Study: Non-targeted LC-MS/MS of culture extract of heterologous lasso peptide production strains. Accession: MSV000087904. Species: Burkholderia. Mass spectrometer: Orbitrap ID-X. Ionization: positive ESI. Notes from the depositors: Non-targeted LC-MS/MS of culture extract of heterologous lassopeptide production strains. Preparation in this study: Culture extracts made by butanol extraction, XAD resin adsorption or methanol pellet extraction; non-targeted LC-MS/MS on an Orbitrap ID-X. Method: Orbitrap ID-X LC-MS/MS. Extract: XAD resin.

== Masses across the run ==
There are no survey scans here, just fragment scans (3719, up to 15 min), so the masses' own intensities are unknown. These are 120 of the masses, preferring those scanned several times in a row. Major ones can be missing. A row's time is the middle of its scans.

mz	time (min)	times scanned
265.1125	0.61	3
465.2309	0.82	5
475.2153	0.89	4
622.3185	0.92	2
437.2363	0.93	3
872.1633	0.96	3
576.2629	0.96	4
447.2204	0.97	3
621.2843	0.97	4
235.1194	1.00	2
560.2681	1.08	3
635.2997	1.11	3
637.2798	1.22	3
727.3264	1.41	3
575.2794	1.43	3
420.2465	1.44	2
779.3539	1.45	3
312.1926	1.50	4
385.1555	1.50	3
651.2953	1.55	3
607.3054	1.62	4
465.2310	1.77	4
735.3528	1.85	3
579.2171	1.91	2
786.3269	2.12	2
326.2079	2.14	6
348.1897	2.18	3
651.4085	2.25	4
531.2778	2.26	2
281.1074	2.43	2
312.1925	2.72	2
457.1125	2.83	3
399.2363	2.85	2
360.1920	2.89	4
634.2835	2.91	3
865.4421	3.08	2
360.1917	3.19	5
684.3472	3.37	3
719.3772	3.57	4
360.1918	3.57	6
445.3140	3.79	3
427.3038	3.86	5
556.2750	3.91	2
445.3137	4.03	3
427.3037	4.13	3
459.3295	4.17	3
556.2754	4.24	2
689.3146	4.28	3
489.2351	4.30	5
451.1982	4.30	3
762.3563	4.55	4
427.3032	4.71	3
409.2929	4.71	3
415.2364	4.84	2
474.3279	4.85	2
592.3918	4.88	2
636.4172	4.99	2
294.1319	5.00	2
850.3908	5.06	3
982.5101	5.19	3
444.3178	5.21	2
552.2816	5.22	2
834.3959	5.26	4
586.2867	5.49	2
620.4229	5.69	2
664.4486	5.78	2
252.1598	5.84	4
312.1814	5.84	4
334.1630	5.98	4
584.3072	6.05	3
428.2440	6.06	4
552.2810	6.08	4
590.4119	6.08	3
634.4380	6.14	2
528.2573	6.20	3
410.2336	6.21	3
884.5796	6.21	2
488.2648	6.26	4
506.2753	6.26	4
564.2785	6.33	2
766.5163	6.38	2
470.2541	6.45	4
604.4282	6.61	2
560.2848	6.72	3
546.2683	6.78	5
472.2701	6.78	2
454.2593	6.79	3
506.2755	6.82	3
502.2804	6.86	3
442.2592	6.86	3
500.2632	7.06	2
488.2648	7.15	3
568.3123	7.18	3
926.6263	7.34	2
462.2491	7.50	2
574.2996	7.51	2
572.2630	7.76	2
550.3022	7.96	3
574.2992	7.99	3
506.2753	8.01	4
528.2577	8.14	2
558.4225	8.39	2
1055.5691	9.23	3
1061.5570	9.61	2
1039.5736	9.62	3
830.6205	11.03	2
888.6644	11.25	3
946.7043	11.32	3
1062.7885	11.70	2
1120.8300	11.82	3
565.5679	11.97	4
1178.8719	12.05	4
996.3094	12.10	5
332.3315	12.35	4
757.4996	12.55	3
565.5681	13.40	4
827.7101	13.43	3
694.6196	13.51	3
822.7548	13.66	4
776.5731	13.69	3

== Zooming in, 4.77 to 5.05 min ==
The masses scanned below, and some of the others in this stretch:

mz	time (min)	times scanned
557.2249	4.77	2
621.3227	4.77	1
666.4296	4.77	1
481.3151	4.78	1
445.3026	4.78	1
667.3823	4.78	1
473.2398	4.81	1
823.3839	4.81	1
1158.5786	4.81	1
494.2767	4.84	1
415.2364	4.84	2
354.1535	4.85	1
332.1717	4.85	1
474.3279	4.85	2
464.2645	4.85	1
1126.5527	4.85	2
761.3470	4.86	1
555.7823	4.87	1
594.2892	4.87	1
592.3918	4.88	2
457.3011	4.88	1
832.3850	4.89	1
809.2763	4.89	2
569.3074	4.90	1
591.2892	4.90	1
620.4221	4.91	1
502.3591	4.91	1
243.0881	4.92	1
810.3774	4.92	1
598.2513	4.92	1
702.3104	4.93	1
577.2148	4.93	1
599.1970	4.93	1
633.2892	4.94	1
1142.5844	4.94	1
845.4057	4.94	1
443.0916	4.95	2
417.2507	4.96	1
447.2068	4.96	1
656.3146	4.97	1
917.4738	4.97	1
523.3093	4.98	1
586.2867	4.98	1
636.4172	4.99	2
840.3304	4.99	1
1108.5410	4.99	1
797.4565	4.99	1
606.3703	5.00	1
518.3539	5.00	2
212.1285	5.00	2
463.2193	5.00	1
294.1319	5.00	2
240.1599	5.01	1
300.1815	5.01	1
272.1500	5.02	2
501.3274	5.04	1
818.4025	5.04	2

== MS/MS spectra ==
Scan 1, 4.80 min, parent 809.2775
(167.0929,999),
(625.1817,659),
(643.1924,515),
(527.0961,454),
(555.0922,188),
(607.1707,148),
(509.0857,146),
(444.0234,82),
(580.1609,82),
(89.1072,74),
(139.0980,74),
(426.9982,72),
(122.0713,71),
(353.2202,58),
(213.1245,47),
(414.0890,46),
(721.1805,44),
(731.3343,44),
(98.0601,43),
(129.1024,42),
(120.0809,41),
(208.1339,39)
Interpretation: Small ions: 167.0929 C7H11N4O+, 139.0980 C6H11N4+, 122.0713 C6H8N3+, 89.1072 C4H13N2+. No formula scored well. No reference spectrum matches.

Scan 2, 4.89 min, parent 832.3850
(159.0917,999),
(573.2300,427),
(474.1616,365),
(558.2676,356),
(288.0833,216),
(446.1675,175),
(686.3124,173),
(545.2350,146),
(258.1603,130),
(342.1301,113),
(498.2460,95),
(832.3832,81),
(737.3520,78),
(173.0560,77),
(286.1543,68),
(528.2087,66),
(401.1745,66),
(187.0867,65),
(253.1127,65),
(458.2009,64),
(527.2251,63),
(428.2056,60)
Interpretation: Best ion formula, uncertain: C40H55N7NaO11+. Another ion of the same compound would help confirm this.
Peaks: m/z 159.0917 C10H11N2+; m/z 173.0560 C6H9N2O4+; m/z 187.0867 C11H11N2O+; m/z 258.1603 C15H20N3O+; m/z 737.3520 C37H49N6O10+; m/z 832.3832 precursor

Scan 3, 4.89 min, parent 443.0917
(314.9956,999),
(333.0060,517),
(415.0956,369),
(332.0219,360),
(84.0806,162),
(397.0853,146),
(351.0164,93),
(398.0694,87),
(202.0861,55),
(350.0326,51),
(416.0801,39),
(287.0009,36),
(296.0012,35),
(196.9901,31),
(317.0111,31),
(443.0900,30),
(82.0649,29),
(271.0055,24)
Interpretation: Losses from the precursor: CO to 415.0956, CH2O2 to 397.0853. Tentative formulas, best first: C21H19N2O7S+, score 0.56; C15H20N2NaO12+, score 0.09. The first would be C21H18N2O7S as [M+H]+. If C21H19N2O7S+: assigned ions: 415.0956 C20H19N2O6S+, 398.0694 C20H16NO6S+, 397.0853 C20H17N2O5S+, 350.0326 C15H12NO7S+, 333.0060 C15H9O7S+, 332.0219 C15H10NO6S+, 202.0861 C12H12NO2+, 84.0806 C5H10N+. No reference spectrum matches.

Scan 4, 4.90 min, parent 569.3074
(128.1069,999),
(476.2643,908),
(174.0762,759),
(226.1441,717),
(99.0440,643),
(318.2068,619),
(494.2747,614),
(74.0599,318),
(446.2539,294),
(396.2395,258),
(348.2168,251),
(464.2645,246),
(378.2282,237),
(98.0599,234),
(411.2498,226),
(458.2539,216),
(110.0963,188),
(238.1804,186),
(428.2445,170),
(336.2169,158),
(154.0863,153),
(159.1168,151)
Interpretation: Ion C28H45N2O10+, likely [M+H]+ of C28H44N2O10; structure open.
Peaks: m/z 74.0599 C3H8NO+; m/z 98.0599 C5H8NO+; m/z 99.0440 C5H7O2+; m/z 110.0963 C7H12N+; m/z 128.1069 C7H14NO+; m/z 154.0863 C8H12NO2+; m/z 159.1168 C12H15+; m/z 174.0762 C7H12NO4+; m/z 226.1441 C12H20NO3+; m/z 238.1804 C14H24NO2+; m/z 318.2068 C19H28NO3+; m/z 336.2169 C19H30NO4+; m/z 348.2168 C20H30NO4+; m/z 378.2282 C21H32NO5+; m/z 396.2395 C21H34NO6+; m/z 411.2498 C21H35N2O6+; m/z 428.2445 C25H34NO5+; m/z 446.2539 C25H36NO6+; m/z 458.2539 C26H36NO6+; m/z 464.2645 C25H38NO7+; m/z 476.2643 C26H38NO7+; m/z 494.2747 C26H40NO8+

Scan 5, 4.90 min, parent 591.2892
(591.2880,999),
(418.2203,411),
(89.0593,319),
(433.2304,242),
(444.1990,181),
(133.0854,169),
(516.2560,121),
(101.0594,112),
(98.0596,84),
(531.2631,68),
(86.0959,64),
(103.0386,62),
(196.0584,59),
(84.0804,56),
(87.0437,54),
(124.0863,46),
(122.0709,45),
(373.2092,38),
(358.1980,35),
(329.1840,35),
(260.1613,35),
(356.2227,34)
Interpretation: Comes out with scan 4, and the two masses fit one molecule, C28H44N2O10, as [M+H]+ there and [M+Na]+ here. From this scan alone: Losses from the precursor: C2H5NO2 to 516.2560. Small ions: 124.0863 C6H10N3+, 122.0709 C6H8N3+, 103.0386 C4H7O3+, 89.0593 C4H9O2+, 87.0437 C4H7O2+, 86.0959 C5H12N+, 84.0804 C5H10N+. Often a marker: 89.0593 (polyethylene glycol unit), 86.0959 (leucine or isoleucine immonium); isomers are possible. No formula scored well. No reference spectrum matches.

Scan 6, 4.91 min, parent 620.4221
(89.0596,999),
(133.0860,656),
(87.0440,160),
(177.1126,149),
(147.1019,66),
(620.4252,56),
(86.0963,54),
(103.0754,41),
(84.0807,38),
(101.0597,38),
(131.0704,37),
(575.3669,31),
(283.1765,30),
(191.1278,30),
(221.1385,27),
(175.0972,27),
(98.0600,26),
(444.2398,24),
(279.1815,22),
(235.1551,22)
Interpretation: Ion C28H62NO13+, likely [M+NH4]+ of C28H58O13; structure open. Likely class: Organooxygen compounds.
Peaks: m/z 87.0440 C4H7O2+; m/z 89.0596 C4H9O2+; m/z 103.0754 C5H11O2+; m/z 147.1019 C7H15O3+; m/z 177.1126 C8H17O4+; m/z 620.4252 precursor

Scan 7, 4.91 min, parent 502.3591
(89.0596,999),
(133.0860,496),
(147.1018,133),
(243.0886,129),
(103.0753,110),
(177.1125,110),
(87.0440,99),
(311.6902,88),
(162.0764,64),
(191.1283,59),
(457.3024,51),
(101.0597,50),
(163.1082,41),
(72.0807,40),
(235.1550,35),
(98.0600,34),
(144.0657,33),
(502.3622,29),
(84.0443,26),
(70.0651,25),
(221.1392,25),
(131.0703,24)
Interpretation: Ion C23H52NO10+, likely [M+NH4]+ of C23H48O10; structure open. Likely class: Organooxygen compounds.
Peaks: m/z 87.0440 C4H7O2+; m/z 89.0596 C4H9O2+; m/z 101.0597 C5H9O2+; m/z 103.0753 C5H11O2+; m/z 147.1018 C7H15O3+; m/z 162.0764 C6H12NO4+; m/z 177.1125 C8H17O4+; m/z 191.1283 C9H19O4+; m/z 457.3024 C21H45O10+; m/z 502.3622 precursor

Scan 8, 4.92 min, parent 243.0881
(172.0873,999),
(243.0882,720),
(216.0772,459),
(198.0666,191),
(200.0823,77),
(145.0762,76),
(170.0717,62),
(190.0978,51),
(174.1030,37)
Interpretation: [M+H]+ of lumichrome (C12H10N4O2); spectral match. n1c2cc(C)c(C)cc2nc2nc(O)nc(O)c12. Compound class: Organoheterocyclic compounds > Pteridines and derivatives.
Peaks: m/z 145.0762 C9H9N2+; m/z 170.0717 C10H8N3+; m/z 172.0873 C10H10N3+; m/z 198.0666 C11H8N3O+; m/z 200.0823 C11H10N3O+; m/z 216.0772 C11H10N3O2+; m/z 243.0882 precursor

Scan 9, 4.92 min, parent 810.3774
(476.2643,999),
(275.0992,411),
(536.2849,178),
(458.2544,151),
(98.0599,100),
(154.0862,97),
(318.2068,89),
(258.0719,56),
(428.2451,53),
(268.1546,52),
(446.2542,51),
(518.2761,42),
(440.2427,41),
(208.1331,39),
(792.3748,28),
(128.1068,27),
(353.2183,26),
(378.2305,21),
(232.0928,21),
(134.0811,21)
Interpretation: Small ions: 154.0862 C8H12NO2+, 98.0599 C5H8NO+. No formula scored well. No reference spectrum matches.

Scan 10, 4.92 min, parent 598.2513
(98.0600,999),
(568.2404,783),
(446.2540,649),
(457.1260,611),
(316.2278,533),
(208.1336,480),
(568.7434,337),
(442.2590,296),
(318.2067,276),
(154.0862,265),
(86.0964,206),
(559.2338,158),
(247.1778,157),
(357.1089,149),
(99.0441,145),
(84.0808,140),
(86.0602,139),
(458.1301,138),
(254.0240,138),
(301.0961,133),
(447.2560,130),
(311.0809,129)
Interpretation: The ion is C29H36N5O9+. Another ion of the same compound would help confirm this.
Peaks: m/z 84.0808 C5H10N+; m/z 86.0602 C4H8NO+; m/z 86.0964 C5H12N+; m/z 98.0600 C5H8NO+; m/z 99.0441 C5H7O2+; m/z 154.0862 C8H12NO2+; m/z 208.1336 C12H18NO2+; m/z 311.0809 C20H11N2O2+; m/z 316.2278 C20H30NO2+; m/z 318.2067 C19H28NO3+; m/z 357.1089 C18H17N2O6+; m/z 457.1260 C22H21N2O9+; m/z 568.2404 C28H34N5O8+

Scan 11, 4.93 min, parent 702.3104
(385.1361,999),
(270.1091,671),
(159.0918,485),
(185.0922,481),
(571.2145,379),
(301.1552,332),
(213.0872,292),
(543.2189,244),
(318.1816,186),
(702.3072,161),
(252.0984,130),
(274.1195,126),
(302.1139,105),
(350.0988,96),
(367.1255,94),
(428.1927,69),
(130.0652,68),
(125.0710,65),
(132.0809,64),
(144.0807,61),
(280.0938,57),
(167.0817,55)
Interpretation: Best ion formula, uncertain: C32H44N7O11+.
Peaks: m/z 125.0710 C6H9N2O+; m/z 130.0652 C9H8N+; m/z 132.0809 C9H10N+; m/z 144.0807 C10H10N+; m/z 159.0918 C10H11N2+; m/z 167.0817 C8H11N2O2+; m/z 185.0922 C8H13N2O3+; m/z 213.0872 C9H13N2O4+; m/z 274.1195 C14H16N3O3+; m/z 301.1552 C17H21N2O3+; m/z 318.1816 C17H24N3O3+; m/z 367.1255 C15H19N4O7+; m/z 385.1361 C15H21N4O8+; m/z 543.2189 C25H31N6O8+; m/z 571.2145 C26H31N6O9+; m/z 702.3072 precursor
Candidates, with the chance of each: CC(C)CC(NC(=O)CNC(=O)C(CC(=O)O)NC(=O)C1CCCN1C(=O)C(N)CC(=O)O)C(=O)NC(Cc1c[nH]c2ccccc12)C(=O)O as [M+H]+ (in silico) 8%; CC(O)C(NC(=O)C(CO)NC(=O)C(Cc1ccc(O)cc1)NC(=O)C(CCC(=O)O)NC(=O)C(N)Cc1c[nH]c2ccccc12)C(=O)O as [M+NH4]+ 6%; not listed 86%

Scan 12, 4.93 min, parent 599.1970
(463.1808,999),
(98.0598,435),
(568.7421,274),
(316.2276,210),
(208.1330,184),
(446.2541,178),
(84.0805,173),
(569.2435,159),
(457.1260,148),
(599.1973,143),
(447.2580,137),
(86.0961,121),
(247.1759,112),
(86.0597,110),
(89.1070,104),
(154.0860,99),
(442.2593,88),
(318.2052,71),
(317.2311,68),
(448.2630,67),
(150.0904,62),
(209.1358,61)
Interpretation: Small ions: 89.1070 C4H13N2+, 86.0961 C5H12N+, 86.0597 C4H8NO+, 84.0805 C5H10N+. Often a marker: 84.0805 (lysine or pipecolate immonium); isomers are possible. No formula scored well. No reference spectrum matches.

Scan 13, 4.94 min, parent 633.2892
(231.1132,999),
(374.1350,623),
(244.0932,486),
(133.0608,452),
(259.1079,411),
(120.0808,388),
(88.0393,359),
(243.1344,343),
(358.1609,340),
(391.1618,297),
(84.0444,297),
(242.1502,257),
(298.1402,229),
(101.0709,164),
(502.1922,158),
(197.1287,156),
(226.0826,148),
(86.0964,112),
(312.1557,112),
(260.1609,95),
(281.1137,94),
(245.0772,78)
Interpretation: Ion C29H41N6O10+, likely [M+H]+ of C29H40N6O10; structure open.
Peaks: m/z 84.0444 C4H6NO+; m/z 86.0964 C5H12N+; m/z 88.0393 C3H6NO2+; m/z 101.0709 C4H9N2O+; m/z 120.0808 C8H10N+; m/z 133.0608 C4H9N2O3+; m/z 197.1287 C10H17N2O2+; m/z 226.0826 C9H12N3O4+; m/z 231.1132 C13H15N2O2+; m/z 242.1502 C11H20N3O3+; m/z 244.0932 C9H14N3O5+; m/z 245.0772 C9H13N2O6+; m/z 259.1079 C14H15N2O3+; m/z 260.1609 C11H22N3O4+; m/z 298.1402 C13H20N3O5+; m/z 312.1557 C14H22N3O5+; m/z 358.1609 C15H24N3O7+; m/z 374.1350 C18H20N3O6+; m/z 502.1922 C23H28N5O8+

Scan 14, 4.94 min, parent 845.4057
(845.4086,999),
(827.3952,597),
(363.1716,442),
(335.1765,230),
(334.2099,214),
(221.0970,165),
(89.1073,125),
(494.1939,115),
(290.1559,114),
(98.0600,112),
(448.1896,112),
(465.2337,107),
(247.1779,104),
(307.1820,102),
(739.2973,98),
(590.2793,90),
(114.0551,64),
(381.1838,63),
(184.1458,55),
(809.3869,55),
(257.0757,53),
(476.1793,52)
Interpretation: Losses from the precursor: H2O to 827.3952. Small ions: 114.0551 C5H8NO2+, 98.0600 C5H8NO+, 89.1073 C4H13N2+. No formula scored well. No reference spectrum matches.

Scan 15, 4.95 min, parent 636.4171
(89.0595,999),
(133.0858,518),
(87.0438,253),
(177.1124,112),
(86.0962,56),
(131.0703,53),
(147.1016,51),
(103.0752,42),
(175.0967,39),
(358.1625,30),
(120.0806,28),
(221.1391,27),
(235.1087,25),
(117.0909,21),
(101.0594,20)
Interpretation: Ion C28H62NO14+, likely [M+NH4]+ of C28H58O14; structure open. Likely class: Organooxygen compounds.
Peaks: m/z 87.0438 C4H7O2+; m/z 89.0595 C4H9O2+; m/z 103.0752 C5H11O2+; m/z 131.0703 C6H11O3+; m/z 147.1016 C7H15O3+; m/z 177.1124 C8H17O4+
Candidates for C28H58O14 [M+NH4]+, with the chance of each: CCOCCOCCOCCOCCOCCOCCOCCOCCOCCOCCOCCOCCOCCO 19%; OCCOCCOCCOCCOCCOCCOCCCCOCCOCCOCCOCCOCCOCCO (in silico) 13%; not listed 68%

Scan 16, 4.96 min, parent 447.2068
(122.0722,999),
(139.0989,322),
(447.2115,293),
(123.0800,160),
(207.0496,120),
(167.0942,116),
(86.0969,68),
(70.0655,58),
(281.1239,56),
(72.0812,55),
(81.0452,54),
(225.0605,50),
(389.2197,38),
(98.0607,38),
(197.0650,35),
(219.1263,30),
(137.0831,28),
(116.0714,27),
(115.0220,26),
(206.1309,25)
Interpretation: Small ions: 86.0969 C5H12N+, 81.0452 C4H5N2+, 72.0812 C4H10N+, 70.0655 C4H8N+. No formula scored well. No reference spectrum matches.

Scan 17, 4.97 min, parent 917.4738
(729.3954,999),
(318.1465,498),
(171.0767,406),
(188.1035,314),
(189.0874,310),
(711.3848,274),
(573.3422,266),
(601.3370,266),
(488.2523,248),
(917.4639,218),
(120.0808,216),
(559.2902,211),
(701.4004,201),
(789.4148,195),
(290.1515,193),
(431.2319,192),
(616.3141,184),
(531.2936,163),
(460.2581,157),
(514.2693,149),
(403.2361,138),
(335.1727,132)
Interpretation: Small ions: 171.0767 C7H11N2O3+, 120.0808 C8H10N+. Often a marker: 120.0808 (phenylalanine immonium); isomers are possible. No formula scored well. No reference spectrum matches.

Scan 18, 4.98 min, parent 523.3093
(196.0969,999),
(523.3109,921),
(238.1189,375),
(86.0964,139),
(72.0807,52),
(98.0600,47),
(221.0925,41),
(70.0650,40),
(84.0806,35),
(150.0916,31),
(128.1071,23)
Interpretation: Small ions: 86.0964 C5H12N+, 72.0807 C4H10N+. No formula scored well. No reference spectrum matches.

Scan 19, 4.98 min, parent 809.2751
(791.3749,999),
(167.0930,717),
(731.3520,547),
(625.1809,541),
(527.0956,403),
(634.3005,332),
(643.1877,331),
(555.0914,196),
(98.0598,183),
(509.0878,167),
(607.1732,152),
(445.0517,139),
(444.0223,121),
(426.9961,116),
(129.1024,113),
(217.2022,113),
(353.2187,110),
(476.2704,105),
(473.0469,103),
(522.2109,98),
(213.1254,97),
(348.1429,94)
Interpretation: Small ions: 167.0930 C7H11N4O+, 129.1024 C6H13N2O+, 98.0598 C5H8NO+. No formula scored well. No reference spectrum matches.

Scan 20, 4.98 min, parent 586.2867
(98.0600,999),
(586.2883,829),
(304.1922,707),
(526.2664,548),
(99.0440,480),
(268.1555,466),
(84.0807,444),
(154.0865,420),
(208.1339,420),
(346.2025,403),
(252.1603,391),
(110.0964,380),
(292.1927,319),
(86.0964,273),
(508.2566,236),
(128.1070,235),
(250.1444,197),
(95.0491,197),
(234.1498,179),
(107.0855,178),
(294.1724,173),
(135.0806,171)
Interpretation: Best ion formula, uncertain: C28H44NO12+.
Peaks: m/z 84.0807 C5H10N+; m/z 86.0964 C5H12N+; m/z 95.0491 C6H7O+; m/z 98.0600 C5H8NO+; m/z 99.0440 C5H7O2+; m/z 107.0855 C8H11+; m/z 110.0964 C7H12N+; m/z 128.1070 C7H14NO+; m/z 135.0806 C9H11O+; m/z 154.0865 C8H12NO2+; m/z 208.1339 C12H18NO2+; m/z 234.1498 C14H20NO2+; m/z 250.1444 C14H20NO3+; m/z 252.1603 C14H22NO3+; m/z 268.1555 C14H22NO4+; m/z 304.1922 C18H26NO3+; m/z 346.2025 C20H28NO4+; m/z 508.2566 C26H38NO9+; m/z 526.2664 C26H40NO10+; m/z 586.2883 precursor

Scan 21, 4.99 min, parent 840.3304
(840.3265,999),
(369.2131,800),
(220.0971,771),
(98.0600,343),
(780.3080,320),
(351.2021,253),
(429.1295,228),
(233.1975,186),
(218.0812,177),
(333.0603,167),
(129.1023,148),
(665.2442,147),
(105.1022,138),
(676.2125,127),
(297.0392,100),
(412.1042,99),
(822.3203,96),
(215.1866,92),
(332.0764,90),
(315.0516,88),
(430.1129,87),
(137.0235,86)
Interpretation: Losses from the precursor: H2O to 822.3203, C2H4O2 to 780.3080. Small ions: 129.1023 C6H13N2O+, 105.1022 C4H13N2O+, 98.0600 C5H8NO+. No formula scored well. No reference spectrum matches.

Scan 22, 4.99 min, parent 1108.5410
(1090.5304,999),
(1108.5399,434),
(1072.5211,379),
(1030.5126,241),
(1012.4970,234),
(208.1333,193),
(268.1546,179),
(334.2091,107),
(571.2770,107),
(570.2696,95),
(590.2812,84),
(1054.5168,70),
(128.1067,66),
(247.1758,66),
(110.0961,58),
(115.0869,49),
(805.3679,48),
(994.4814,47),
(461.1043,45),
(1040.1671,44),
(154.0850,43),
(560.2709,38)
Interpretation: Losses from the precursor: H2O to 1090.5304, 2 H2O to 1072.5211. Small ions: 110.0961 C7H12N+. No formula scored well. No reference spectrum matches.

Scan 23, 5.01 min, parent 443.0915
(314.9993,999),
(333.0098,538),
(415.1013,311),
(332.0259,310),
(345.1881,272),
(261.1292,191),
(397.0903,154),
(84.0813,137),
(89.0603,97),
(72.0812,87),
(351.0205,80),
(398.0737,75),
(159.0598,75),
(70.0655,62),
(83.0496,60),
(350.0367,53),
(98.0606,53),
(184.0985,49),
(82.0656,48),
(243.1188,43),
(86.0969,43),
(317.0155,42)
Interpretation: Small ions: 98.0606 C5H8NO+, 89.0603 C4H9O2+, 84.0813 C5H10N+, 83.0496 C5H7O+, 72.0812 C4H10N+, 70.0655 C4H8N+. No formula scored well. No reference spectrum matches.

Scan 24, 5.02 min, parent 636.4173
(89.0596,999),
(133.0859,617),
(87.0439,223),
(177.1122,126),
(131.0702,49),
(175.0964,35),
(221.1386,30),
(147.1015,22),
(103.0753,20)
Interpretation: Ion C28H62NO14+, likely [M+NH4]+ of C28H58O14; structure open. Likely class: Organooxygen compounds.
Peaks: m/z 87.0439 C4H7O2+; m/z 89.0596 C4H9O2+; m/z 131.0702 C6H11O3+; m/z 177.1122 C8H17O4+
Candidates for C28H58O14 [M+NH4]+, with the chance of each: CCOCCOCCOCCOCCOCCOCCOCCOCCOCCOCCOCCOCCOCCO 19%; OCCOCCOCCOCCOCCOCCOCCCCOCCOCCOCCOCCOCCOCCO (in silico) 13%; not listed 68%

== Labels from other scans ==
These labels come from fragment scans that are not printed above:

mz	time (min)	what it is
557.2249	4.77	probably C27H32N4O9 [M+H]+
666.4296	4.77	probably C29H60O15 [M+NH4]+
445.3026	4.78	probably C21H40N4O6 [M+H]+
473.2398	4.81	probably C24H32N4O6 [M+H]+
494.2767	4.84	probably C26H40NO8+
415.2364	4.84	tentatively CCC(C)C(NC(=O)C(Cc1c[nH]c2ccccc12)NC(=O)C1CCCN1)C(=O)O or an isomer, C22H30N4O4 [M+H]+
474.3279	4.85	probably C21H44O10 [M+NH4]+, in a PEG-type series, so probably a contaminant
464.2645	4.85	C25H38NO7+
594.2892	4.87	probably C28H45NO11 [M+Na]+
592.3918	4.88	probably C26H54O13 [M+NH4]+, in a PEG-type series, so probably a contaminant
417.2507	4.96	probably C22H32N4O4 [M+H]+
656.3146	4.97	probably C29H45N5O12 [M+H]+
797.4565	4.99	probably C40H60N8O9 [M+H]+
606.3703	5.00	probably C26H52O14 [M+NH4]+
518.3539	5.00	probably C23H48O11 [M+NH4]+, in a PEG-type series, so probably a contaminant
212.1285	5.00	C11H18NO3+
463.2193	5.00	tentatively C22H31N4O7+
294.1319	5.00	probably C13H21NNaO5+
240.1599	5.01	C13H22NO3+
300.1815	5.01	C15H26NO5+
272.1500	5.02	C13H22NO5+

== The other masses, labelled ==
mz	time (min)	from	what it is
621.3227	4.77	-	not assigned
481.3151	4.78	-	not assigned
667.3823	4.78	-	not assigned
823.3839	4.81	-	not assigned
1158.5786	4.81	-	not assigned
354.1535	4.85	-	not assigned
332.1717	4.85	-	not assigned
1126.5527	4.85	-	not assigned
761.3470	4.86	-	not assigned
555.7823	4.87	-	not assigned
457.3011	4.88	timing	probably [M+H]+ of the molecule that gives 474.3279 (C21H44O10), in a PEG-type series, so probably a contaminant
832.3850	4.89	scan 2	tentatively C40H55N7NaO11+
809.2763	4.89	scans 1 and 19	not assigned
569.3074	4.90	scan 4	probably C28H44N2O10 [M+H]+
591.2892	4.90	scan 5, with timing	probably [M+Na]+ of the molecule that gives 569.3074 (C28H44N2O10)
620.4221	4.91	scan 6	probably C28H58O13 [M+NH4]+
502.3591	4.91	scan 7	probably C23H48O10 [M+NH4]+, in a PEG-type series, so probably a contaminant
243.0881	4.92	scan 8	putatively lumichrome, C12H10N4O2 [M+H]+
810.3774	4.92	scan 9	not assigned
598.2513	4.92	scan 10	probably C29H36N5O9+
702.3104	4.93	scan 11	tentatively C32H44N7O11+
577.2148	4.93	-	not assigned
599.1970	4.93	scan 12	not assigned
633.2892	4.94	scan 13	probably C29H40N6O10 [M+H]+
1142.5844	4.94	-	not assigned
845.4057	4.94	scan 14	not assigned
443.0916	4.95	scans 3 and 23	not assigned
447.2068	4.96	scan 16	not assigned
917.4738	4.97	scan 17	not assigned
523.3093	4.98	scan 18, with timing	probably [M+Na]+ of the molecule that gives 518.3539 (C23H48O11), in a PEG-type series, so probably a contaminant
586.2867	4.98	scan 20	tentatively C28H44NO12+
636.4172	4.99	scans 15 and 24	probably C28H58O14 [M+NH4]+, in a PEG-type series, so probably a contaminant
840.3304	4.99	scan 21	not assigned
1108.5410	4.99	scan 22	not assigned
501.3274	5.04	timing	probably [M+H]+ of the molecule that gives 518.3539 (C23H48O11), in a PEG-type series, so probably a contaminant
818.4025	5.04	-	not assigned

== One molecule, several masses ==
- At 4.85 min, 2 masses probably come from one molecule, C21H44O10, in a PEG-type series, so probably a contaminant: 474.3279 [M+NH4]+ and 457.3011 [M+H]+.
- At 4.90 min, 2 masses probably come from one molecule, C28H44N2O10: 569.3074 [M+H]+ and 591.2892 [M+Na]+.
- At 5.00 min, 3 masses probably come from one molecule, C23H48O11, in a PEG-type series, so probably a contaminant: 518.3539 [M+NH4]+, 501.3274 [M+H]+ and 523.3093 [M+Na]+.